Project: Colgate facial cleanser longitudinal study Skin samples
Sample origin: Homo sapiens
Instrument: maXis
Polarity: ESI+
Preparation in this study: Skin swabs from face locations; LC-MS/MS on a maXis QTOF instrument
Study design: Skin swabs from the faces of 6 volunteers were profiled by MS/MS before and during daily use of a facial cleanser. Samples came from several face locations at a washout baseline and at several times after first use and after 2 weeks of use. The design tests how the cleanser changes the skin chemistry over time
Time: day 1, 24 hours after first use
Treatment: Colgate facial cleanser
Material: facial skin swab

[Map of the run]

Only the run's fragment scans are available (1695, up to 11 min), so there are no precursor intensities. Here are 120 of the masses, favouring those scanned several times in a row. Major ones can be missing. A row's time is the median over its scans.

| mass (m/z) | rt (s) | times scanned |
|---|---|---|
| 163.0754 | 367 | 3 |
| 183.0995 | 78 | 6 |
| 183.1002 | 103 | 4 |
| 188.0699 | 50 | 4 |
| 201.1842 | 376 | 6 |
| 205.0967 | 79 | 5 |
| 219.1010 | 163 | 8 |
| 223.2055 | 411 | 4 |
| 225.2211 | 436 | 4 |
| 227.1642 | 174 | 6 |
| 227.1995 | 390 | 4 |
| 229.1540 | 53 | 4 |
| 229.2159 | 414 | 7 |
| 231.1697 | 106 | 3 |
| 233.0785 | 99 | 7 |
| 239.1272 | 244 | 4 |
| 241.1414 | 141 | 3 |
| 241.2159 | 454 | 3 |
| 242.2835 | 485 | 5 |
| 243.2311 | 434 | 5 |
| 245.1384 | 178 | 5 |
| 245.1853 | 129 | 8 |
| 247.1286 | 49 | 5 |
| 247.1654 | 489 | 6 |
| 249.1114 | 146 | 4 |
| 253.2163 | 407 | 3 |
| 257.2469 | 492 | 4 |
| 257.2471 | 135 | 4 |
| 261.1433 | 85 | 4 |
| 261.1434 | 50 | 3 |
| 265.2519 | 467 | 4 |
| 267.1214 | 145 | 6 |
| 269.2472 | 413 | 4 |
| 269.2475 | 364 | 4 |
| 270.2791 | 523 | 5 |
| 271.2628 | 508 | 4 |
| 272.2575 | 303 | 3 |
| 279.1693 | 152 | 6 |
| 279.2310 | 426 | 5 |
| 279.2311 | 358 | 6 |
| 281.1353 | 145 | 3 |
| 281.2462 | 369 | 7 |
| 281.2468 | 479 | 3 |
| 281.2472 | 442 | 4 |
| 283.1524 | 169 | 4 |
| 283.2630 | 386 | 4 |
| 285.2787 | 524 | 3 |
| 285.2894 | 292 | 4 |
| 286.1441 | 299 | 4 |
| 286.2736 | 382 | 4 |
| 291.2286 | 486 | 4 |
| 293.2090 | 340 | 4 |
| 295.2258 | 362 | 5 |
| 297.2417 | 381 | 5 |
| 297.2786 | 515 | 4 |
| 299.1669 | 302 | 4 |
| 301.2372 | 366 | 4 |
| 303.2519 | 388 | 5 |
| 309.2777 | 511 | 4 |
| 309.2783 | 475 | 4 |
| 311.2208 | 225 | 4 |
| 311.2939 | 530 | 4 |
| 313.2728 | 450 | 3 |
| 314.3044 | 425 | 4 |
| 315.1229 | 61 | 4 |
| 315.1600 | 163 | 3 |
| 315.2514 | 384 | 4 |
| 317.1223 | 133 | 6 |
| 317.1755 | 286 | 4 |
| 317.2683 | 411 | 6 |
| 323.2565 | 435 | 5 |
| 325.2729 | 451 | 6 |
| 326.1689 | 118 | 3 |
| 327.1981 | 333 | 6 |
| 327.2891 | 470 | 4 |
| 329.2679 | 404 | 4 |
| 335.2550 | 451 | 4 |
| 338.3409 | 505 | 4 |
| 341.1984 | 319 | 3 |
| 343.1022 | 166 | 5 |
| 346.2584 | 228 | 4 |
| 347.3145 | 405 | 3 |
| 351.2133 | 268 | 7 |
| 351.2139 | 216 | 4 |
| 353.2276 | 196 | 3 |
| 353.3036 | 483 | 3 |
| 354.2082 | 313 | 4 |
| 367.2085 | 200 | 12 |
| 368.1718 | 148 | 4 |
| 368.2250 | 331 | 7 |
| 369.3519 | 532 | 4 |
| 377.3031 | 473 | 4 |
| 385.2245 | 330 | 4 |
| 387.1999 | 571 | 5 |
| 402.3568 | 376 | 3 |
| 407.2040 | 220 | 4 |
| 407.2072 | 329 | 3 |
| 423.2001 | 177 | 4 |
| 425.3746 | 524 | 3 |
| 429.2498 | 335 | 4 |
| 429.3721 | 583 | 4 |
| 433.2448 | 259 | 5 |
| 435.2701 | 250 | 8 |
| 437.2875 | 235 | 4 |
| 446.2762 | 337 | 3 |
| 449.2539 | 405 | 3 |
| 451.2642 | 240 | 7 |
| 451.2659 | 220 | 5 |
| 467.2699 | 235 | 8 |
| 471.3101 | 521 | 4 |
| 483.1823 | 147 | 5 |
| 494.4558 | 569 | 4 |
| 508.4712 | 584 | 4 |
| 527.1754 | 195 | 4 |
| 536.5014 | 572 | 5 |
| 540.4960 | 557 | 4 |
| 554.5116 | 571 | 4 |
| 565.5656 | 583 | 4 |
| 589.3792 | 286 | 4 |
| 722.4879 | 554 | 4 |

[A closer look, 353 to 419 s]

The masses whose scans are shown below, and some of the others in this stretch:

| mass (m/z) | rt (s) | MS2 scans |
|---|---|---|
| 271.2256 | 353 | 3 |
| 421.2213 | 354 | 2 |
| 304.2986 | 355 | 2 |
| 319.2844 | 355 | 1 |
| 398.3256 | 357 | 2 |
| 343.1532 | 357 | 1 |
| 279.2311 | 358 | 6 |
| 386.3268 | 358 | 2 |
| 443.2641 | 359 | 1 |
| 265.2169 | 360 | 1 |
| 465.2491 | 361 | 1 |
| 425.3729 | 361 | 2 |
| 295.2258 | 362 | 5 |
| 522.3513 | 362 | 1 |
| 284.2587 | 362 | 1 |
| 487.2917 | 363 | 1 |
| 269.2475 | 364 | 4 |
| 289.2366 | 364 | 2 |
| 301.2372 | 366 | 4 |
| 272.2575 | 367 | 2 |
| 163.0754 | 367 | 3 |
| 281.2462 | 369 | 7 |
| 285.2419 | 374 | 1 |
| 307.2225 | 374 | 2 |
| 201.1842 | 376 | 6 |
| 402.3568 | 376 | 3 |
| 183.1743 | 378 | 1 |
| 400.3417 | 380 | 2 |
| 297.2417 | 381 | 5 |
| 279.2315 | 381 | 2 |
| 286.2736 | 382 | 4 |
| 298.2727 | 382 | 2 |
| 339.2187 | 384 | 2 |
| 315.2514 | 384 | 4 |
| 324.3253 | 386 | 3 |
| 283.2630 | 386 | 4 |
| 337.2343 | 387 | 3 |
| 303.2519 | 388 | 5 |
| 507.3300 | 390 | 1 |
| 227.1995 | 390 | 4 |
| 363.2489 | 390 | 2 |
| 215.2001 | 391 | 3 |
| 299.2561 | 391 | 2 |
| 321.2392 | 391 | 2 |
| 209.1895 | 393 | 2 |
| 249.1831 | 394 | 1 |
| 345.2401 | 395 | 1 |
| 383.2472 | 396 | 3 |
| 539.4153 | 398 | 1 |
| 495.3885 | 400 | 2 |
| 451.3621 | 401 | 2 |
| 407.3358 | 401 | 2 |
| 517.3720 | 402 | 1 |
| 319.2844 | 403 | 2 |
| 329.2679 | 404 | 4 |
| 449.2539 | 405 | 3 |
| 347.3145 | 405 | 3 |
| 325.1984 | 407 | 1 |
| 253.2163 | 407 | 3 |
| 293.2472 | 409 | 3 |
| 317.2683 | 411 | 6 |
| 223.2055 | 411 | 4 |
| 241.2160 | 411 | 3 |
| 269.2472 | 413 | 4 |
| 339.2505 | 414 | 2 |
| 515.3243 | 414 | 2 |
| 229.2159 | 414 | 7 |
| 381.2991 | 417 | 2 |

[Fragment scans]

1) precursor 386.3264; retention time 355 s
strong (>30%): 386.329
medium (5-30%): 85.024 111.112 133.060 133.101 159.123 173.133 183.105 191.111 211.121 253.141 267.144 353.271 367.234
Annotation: Best ion formula, uncertain: C22H44NO4+.

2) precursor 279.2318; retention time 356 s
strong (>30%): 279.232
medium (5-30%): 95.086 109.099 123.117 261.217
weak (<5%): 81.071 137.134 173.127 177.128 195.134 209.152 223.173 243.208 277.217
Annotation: Composition C18H31O2+; not identified further. (p = 1.00).
Annotated peaks: 81.071 C6H9+ | 95.086 C7H11+ | 123.117 C9H15+ | 177.128 C12H17O+ | 209.152 C13H21O2+ (C5H10 lost) | 243.208 C18H27+ (2 H2O lost) | 279.232 C18H31O2+ (precursor)

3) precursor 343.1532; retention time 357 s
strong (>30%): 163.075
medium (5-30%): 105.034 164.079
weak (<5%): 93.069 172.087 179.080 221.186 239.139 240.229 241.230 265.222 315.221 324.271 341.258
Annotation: [M+H]+ of C20H22O5; probably Di(propylene glycol) dibenzoate, CC(COCC(C)OC(=O)c1ccccc1)OC(=O)c1ccccc1 or a near isomer. This scan alone may not settle the call. (p = 0.70).
Chance of each structure for C20H22O5 [M+H]+: 38% Di(propylene glycol) dibenzoate, CC(COCC(C)OC(=O)c1ccccc1)OC(=O)c1ccccc1 | 62% other
Annotated peaks: 105.034 C7H5O+ | 163.075 C10H11O2+

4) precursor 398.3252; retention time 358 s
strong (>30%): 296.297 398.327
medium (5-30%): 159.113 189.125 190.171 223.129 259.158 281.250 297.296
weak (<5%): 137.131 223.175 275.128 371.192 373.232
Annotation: Best ion formula, uncertain: C23H44NO4+. This scan alone may not settle the call.

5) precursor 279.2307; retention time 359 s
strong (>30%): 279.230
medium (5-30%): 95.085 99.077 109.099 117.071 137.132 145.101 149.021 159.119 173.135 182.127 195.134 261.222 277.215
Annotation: Composition C18H31O2+; not identified further.

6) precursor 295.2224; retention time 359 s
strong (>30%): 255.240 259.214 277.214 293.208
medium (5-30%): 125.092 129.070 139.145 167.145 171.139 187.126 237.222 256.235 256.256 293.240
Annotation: Not annotated.

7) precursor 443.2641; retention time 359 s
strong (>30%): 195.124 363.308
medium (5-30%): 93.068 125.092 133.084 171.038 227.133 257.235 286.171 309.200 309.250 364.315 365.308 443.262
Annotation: Tentatively CCCCCCCCCCCCOCCOCCOCCOCCOS(=O)(=O)O or a related isomer (C20H42O8S, [M+H]+). This scan alone may not settle the call. (p = 0.53).
Annotated peaks: 195.124 C8H19O5+ | 363.308 C20H43O5+ (SO3 lost) | 443.262 C20H43O8S+ (precursor)

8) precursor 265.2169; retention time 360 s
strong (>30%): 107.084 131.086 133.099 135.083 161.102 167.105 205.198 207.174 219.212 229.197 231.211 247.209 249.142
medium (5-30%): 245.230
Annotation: Mass differences fit 2 H2O to 229.197, CH2O2 to 219.212.

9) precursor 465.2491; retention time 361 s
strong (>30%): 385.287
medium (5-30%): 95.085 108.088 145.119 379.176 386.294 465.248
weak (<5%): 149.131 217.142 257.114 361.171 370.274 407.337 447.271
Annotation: Appears at about the same time as scan 7, and the two masses fit one molecule, C20H42O8S, as [M+H]+ there and [M+Na]+ here. That would make the ion C20H42NaO8S+.

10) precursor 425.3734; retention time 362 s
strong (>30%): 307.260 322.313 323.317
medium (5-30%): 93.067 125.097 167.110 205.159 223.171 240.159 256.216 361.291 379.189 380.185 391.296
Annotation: Best ion formula, uncertain: C25H49N2O3+.

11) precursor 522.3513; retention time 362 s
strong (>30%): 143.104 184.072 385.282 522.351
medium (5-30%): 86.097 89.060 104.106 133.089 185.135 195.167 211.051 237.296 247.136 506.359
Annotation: Composition C26H53NO7P+; not identified further. This scan alone may not settle the call.

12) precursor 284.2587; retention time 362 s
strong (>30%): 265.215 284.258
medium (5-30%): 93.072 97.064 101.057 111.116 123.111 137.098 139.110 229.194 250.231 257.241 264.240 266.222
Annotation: Best ion formula, uncertain: C17H34NO2+.

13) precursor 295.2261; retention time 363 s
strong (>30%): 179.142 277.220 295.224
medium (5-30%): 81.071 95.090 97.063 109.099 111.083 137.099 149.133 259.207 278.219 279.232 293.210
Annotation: Composition C18H31O3+; not identified further.

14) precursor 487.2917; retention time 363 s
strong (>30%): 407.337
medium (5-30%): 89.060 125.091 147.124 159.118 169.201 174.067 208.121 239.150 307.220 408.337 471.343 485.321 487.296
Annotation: [M+H]+ of C22H46O9S; probably C12-alkyl-5-ethoxy-sulfate, CCCCCCCCCCCCOCCOCCOCCOCCOCCOS(=O)(=O)O or a near isomer. (p = 0.71). Likely class: Organic sulfuric acids and derivatives. This scan alone may not settle the call.
Annotated peaks: 89.060 C4H9O2+ | 239.150 C10H23O6+ | 407.337 C22H47O6+ (SO3 lost) | 487.296 C22H47O9S+ (precursor)

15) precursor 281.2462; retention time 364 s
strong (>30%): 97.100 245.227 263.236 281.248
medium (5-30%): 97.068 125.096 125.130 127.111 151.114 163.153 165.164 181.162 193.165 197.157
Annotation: Composition C18H33O2+; not identified further. (p = 0.99).
Annotated peaks: 97.100 C7H13+ | 125.096 C8H13O+ | 127.111 C8H15O+ | 165.164 C12H21+ | 245.227 C18H29+ (2 H2O lost) | 263.236 C18H31O+ (H2O lost) | 281.248 C18H33O2+ (precursor)

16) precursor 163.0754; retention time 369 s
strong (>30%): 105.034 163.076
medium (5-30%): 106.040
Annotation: Composition C10H11O2+; not identified further. (p = 1.00).
Chance of each structure for C10H10O2 [M+H]+: 26% Benzoylacetone, CC(=O)CC(=O)c1ccccc1 | 21% Allyl benzoate, C=CCOC(=O)c1ccccc1 | 53% other
Annotated peaks: 105.034 C7H5O+ (C3H6O lost) | 163.076 C10H11O2+ (precursor)

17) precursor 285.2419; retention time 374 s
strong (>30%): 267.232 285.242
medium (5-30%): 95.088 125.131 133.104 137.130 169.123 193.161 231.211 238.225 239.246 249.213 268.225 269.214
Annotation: Composition C17H33O3+; not identified further. (p = 0.98).
Chance of each structure for C17H32O3 [M+H]+: 5% 4-oxoheptadecanoic acid, CCCCCCCCCCCCCC(=O)CCC(=O)O | 4% Muricatacin, CCCCCCCCCCCCC(O)C1CCC(=O)O1 | 3% 14-oxoheptadecanoic acid, CCCC(=O)CCCCCCCCCCCCC(=O)O | 88% other
Annotated peaks: 125.131 C9H17+ | 169.123 C10H17O2+ | 231.211 C17H27+ (3 H2O lost) | 267.232 C17H31O2+ (H2O lost) | 285.242 C17H33O3+ (precursor)

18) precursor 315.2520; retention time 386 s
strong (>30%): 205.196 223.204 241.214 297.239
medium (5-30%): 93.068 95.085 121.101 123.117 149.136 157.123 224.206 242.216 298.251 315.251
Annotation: C18H35O4+; most likely C18H34O4 as [M+H]+. No structure assigned. (p = 0.92). Likely class: Glycerolipids.
Annotated peaks: 95.085 C7H11+ | 121.101 C9H13+ | 123.117 C9H15+ | 205.196 C15H25+ | 223.204 C15H27O+ (C3H8O3 lost) | 315.251 C18H35O4+ (precursor)

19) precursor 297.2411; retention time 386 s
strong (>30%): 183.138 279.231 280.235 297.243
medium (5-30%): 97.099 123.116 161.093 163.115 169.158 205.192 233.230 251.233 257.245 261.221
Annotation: Composition C18H33O3+; not identified further. (p = 0.97).
Annotated peaks: 123.116 C9H15+ | 169.158 C11H21O+ | 183.138 C11H19O2+ | 261.221 C18H29O+ (2 H2O lost) | 279.231 C18H31O2+ (H2O lost) | 297.243 C18H33O3+ (precursor)

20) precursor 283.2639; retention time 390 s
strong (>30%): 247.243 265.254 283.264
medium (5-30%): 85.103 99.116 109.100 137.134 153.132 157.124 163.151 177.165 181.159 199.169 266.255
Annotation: Composition C18H35O2+; not identified further. (p = 1.00).
Annotated peaks: 99.116 C7H15+ | 109.100 C8H13+ | 181.159 C12H21O+ | 199.169 C12H23O2+ (C6H12 lost) | 247.243 C18H31+ (2 H2O lost) | 265.254 C18H33O+ (H2O lost) | 283.264 C18H35O2+ (precursor)

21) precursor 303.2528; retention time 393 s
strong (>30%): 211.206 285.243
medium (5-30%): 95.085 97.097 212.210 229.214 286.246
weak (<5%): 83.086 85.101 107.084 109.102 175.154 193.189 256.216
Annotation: C17H34O4, [M+H]+: MG 14:0 or an isomer (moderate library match). Branching and the place of the chain on the backbone are not determined.
Annotated peaks: 83.086 C6H11+ | 85.101 C6H13+ | 95.085 C7H11+ | 109.102 C8H13+ | 211.206 C14H27O+ (C3H8O3 lost) | 229.214 C14H29O2+ (C3H6O2 lost) | 285.243 C17H33O3+ (H2O lost)

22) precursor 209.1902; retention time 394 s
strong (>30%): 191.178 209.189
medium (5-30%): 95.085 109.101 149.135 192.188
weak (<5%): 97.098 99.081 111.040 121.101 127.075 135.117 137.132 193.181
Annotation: Composition C14H25O+; not identified further. (p = 1.00).
Annotated peaks: 95.085 C7H11+ | 99.081 C6H11O+ | 109.101 C8H13+ | 121.101 C9H13+ (C5H12O lost) | 135.117 C10H15+ (C4H10O lost) | 137.132 C10H17+ (C4H8O lost) | 191.178 C14H23+ (H2O lost) | 209.189 C14H25O+ (precursor)

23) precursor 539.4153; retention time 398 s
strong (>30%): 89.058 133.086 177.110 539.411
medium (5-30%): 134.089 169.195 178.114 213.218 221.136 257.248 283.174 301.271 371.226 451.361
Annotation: C28H59O9+; most likely C28H58O9 as [M+H]+. No structure assigned. (p = 0.95). Likely class: Organooxygen compounds.
Chance of each structure for C28H58O9 [M+H]+: 50% Octaethylene glycol monododecyl ether, CCCCCCCCCCCCOCCOCCOCCOCCOCCOCCOCCOCCO | 50% other
Annotated peaks: 89.058 C4H9O2+ | 133.086 C6H13O3+ | 169.195 C12H25+ | 221.136 C10H21O5+ | 257.248 C16H33O2+ | 283.174 C12H27O7+ | 301.271 C18H37O3+ | 371.226 C16H35O9+ | 451.361 C24H51O7+ (C4H8O2 lost) | 539.411 C28H59O9+ (precursor)

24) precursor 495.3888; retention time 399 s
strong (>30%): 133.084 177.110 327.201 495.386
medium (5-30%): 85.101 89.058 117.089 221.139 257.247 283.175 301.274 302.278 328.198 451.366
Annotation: C26H55O8+; most likely C26H54O8 as [M+H]+. No structure assigned. (p = 0.95). Likely class: Organooxygen compounds.
Chance of each structure for C26H54O8 [M+H]+: 48% Dodecylheptaglycol, CCCCCCCCCCCCOCCOCCOCCOCCOCCOCCOCCO | 52% other
Annotated peaks: 85.101 C6H13+ | 89.058 C4H9O2+ | 221.139 C10H21O5+ | 257.247 C16H33O2+ | 283.175 C12H27O7+ | 301.274 C18H37O3+ | 327.201 C14H31O8+ | 495.386 C26H55O8+ (precursor)

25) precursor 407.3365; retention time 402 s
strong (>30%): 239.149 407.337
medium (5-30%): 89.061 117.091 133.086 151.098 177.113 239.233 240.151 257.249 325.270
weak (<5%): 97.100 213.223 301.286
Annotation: Formula C22H46O6, ion [M+H]+. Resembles Laureth-5 (CCCCCCCCCCCCOCCOCCOCCOCCOCCO) but not peak for peak; possibly an isomer. Chain isomers are possible.
Annotated peaks: 97.100 C7H13+ | 117.091 C6H13O2+ | 239.149 C10H23O6+ | 407.337 C22H47O6+ (precursor)

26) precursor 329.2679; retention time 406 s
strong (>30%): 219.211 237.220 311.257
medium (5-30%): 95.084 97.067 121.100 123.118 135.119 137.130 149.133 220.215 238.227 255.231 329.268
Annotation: Composition C19H37O4+; not identified further. (p = 1.00).
Annotated peaks: 121.100 C9H13+ | 123.118 C9H15+ | 149.133 C11H17+ | 219.211 C16H27+ | 237.220 C16H29O+ (C3H8O3 lost) | 255.231 C16H31O2+ (C3H6O2 lost) | 311.257 C19H35O3+ (H2O lost) | 329.268 C19H37O4+ (precursor)

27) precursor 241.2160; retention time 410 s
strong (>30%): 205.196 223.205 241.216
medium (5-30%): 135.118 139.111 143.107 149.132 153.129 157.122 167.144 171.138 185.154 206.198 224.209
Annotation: C15H29O2+; most likely C15H28O2 as [M+H]+. No structure assigned. (p = 0.94).
Annotated peaks: 139.111 C9H15O+ | 143.107 C8H15O2+ (C7H14 lost) | 157.122 C9H17O2+ (C6H12 lost) | 167.144 C11H19O+ (C4H10O lost) | 171.138 C10H19O2+ (C5H10 lost) | 185.154 C11H21O2+ (C4H8 lost) | 205.196 C15H25+ (2 H2O lost) | 223.205 C15H27O+ (H2O lost) | 241.216 C15H29O2+ (precursor)

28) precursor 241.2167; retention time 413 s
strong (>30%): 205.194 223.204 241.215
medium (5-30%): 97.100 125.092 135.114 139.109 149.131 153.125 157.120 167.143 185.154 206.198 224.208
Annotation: C15H29O2+; most likely C15H28O2 as [M+H]+. No structure assigned. (p = 0.94).
Annotated peaks: 97.100 C7H13+ | 167.143 C11H19O+ (C4H10O lost) | 185.154 C11H21O2+ (C4H8 lost) | 205.194 C15H25+ (2 H2O lost) | 223.204 C15H27O+ (H2O lost) | 241.215 C15H29O2+ (precursor)

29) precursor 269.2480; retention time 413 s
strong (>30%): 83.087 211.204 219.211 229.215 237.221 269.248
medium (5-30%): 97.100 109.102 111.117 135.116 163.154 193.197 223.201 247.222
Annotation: Composition C17H33O2+; not identified further. (p = 0.94).
Annotated peaks: 83.087 C6H11+ | 97.100 C7H13+ | 109.102 C8H13+ | 111.117 C8H15+ | 135.116 C10H15+ | 211.204 C14H27O+ (C3H6O lost) | 219.211 C16H27+ | 229.215 C14H29O2+ (C3H4 lost) | 237.221 C16H29O+ (CH4O lost) | 269.248 C17H33O2+ (precursor)

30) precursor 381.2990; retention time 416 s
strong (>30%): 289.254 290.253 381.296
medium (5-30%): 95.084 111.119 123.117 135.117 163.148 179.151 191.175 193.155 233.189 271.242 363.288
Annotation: Composition C23H41O4+; not identified further. (p = 0.98).
Annotated peaks: 123.117 C9H15+ | 135.117 C10H15+ | 163.148 C12H19+ | 233.189 C16H25O+ | 271.242 C20H31+ | 289.254 C20H33O+ (C3H8O3 lost) | 363.288 C23H39O3+ (H2O lost) | 381.296 C23H41O4+ (precursor)

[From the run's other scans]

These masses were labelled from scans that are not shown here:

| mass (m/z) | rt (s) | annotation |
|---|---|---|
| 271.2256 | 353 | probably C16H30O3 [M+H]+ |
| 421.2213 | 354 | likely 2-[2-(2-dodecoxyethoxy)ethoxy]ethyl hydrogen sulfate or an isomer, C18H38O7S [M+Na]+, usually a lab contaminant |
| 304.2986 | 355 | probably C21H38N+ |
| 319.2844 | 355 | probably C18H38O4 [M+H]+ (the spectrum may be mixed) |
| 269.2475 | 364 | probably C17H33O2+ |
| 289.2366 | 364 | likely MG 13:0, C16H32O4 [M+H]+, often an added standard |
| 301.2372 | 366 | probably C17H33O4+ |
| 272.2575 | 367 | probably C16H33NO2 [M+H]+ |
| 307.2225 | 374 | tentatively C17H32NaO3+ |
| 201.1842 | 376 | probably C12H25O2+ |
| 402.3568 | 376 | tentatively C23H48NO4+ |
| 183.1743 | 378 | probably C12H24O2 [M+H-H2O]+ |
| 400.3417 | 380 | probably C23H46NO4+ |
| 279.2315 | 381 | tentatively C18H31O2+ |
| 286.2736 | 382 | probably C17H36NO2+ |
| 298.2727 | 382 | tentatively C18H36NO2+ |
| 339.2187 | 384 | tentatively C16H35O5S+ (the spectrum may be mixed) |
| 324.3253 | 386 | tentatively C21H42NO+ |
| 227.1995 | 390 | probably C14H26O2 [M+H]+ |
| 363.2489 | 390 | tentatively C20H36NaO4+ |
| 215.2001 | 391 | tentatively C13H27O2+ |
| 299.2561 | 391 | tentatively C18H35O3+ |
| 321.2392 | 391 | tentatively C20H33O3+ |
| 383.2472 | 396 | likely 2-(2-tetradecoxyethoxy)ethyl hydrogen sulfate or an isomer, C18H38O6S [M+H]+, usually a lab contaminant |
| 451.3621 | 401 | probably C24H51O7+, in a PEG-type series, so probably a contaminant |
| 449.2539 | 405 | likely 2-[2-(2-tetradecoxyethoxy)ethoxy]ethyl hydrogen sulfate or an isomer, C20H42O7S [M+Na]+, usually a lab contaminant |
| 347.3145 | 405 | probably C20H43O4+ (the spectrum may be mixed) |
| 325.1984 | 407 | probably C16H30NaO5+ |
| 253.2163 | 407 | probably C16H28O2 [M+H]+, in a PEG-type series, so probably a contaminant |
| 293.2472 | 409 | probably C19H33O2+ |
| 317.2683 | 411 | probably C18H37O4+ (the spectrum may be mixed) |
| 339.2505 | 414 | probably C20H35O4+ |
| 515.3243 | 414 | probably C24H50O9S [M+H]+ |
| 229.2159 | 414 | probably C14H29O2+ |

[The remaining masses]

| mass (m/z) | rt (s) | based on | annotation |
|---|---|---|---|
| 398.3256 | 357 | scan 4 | tentatively C23H44NO4+ |
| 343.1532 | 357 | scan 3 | likely Di(propylene glycol) dibenzoate or an isomer, C20H22O5 [M+H]+, usually a lab contaminant |
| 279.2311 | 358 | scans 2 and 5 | C18H31O2+ |
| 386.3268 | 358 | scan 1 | tentatively C22H44NO4+ |
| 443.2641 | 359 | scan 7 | tentatively CCCCCCCCCCCCOCCOCCOCCOCCOS(=O)(=O)O or an isomer, C20H42O8S [M+H]+, usually a lab contaminant |
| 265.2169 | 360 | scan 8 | unlabelled |
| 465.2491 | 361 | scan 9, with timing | probably [M+Na]+ of the molecule that gives 443.2641 (tentatively CCCCCCCCCCCCOCCOCCOCCOCCOS(=O)(=O)O or an isomer), usually a lab contaminant |
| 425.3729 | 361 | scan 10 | tentatively C25H49N2O3+ |
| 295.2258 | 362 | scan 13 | probably C18H31O3+ |
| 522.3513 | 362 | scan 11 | probably C26H53NO7P+ |
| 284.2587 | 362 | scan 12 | tentatively C17H34NO2+ |
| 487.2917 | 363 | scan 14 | likely C12-alkyl-5-ethoxy-sulfate or an isomer, C22H46O9S [M+H]+, usually a lab contaminant |
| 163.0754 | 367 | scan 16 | C10H11O2+ |
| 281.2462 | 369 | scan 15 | C18H33O2+ |
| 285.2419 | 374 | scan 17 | C17H33O3+ |
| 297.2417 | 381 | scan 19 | C18H33O3+ |
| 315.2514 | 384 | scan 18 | probably C18H34O4 [M+H]+ |
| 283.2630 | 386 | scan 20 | C18H35O2+ |
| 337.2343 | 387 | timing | probably [M+Na]+ of the molecule that gives 315.2514 (C18H34O4) |
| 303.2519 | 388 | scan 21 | tentatively MG 14:0 or an isomer, C17H34O4 [M+H]+ |
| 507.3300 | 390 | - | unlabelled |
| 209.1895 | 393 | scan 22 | C14H25O+, in a PEG-type series, so probably a contaminant |
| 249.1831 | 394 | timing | probably [M+Na]+ of the molecule that gives 227.1995 (C14H26O2) |
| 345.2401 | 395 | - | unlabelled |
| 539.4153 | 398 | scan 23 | probably C28H58O9 [M+H]+, in a PEG-type series, so probably a contaminant |
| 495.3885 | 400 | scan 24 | probably C26H54O8 [M+H]+, in a PEG-type series, so probably a contaminant |
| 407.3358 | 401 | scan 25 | tentatively Laureth-5 or an isomer, C22H46O6 [M+H]+, usually a lab contaminant |
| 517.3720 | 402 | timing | probably [M+Na]+ of the molecule that gives 495.3885 (C26H54O8), in a PEG-type series, so probably a contaminant |
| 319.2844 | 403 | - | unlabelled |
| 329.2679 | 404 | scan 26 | C19H37O4+ |
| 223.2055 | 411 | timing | probably [M+H-H2O]+ of the molecule that gives 241.2160 (C15H28O2) |
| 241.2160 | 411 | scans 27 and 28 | probably C15H28O2 [M+H]+ |
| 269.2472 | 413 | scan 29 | C17H33O2+ |
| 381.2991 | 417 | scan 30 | C23H41O4+ |

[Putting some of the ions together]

- At 359 s, 2 masses probably come from one molecule, tentatively CCCCCCCCCCCCOCCOCCOCCOCCOS(=O)(=O)O or an isomer (C20H42O8S), usually a lab contaminant: 443.2641 [M+H]+ and 465.2491 [M+Na]+.
- At 384 s, 2 masses probably come from one molecule, C18H34O4: 315.2514 [M+H]+ and 337.2343 [M+Na]+.
- At 390 s, 2 masses probably come from one molecule, C14H26O2: 227.1995 [M+H]+ and 249.1831 [M+Na]+.
- At 400 s, 2 masses probably come from one molecule, C26H54O8, in a PEG-type series, so probably a contaminant: 495.3885 [M+H]+ and 517.3720 [M+Na]+.
- At 411 s, 2 masses probably come from one molecule, C15H28O2: 241.2160 [M+H]+ and 223.2055 [M+H-H2O]+.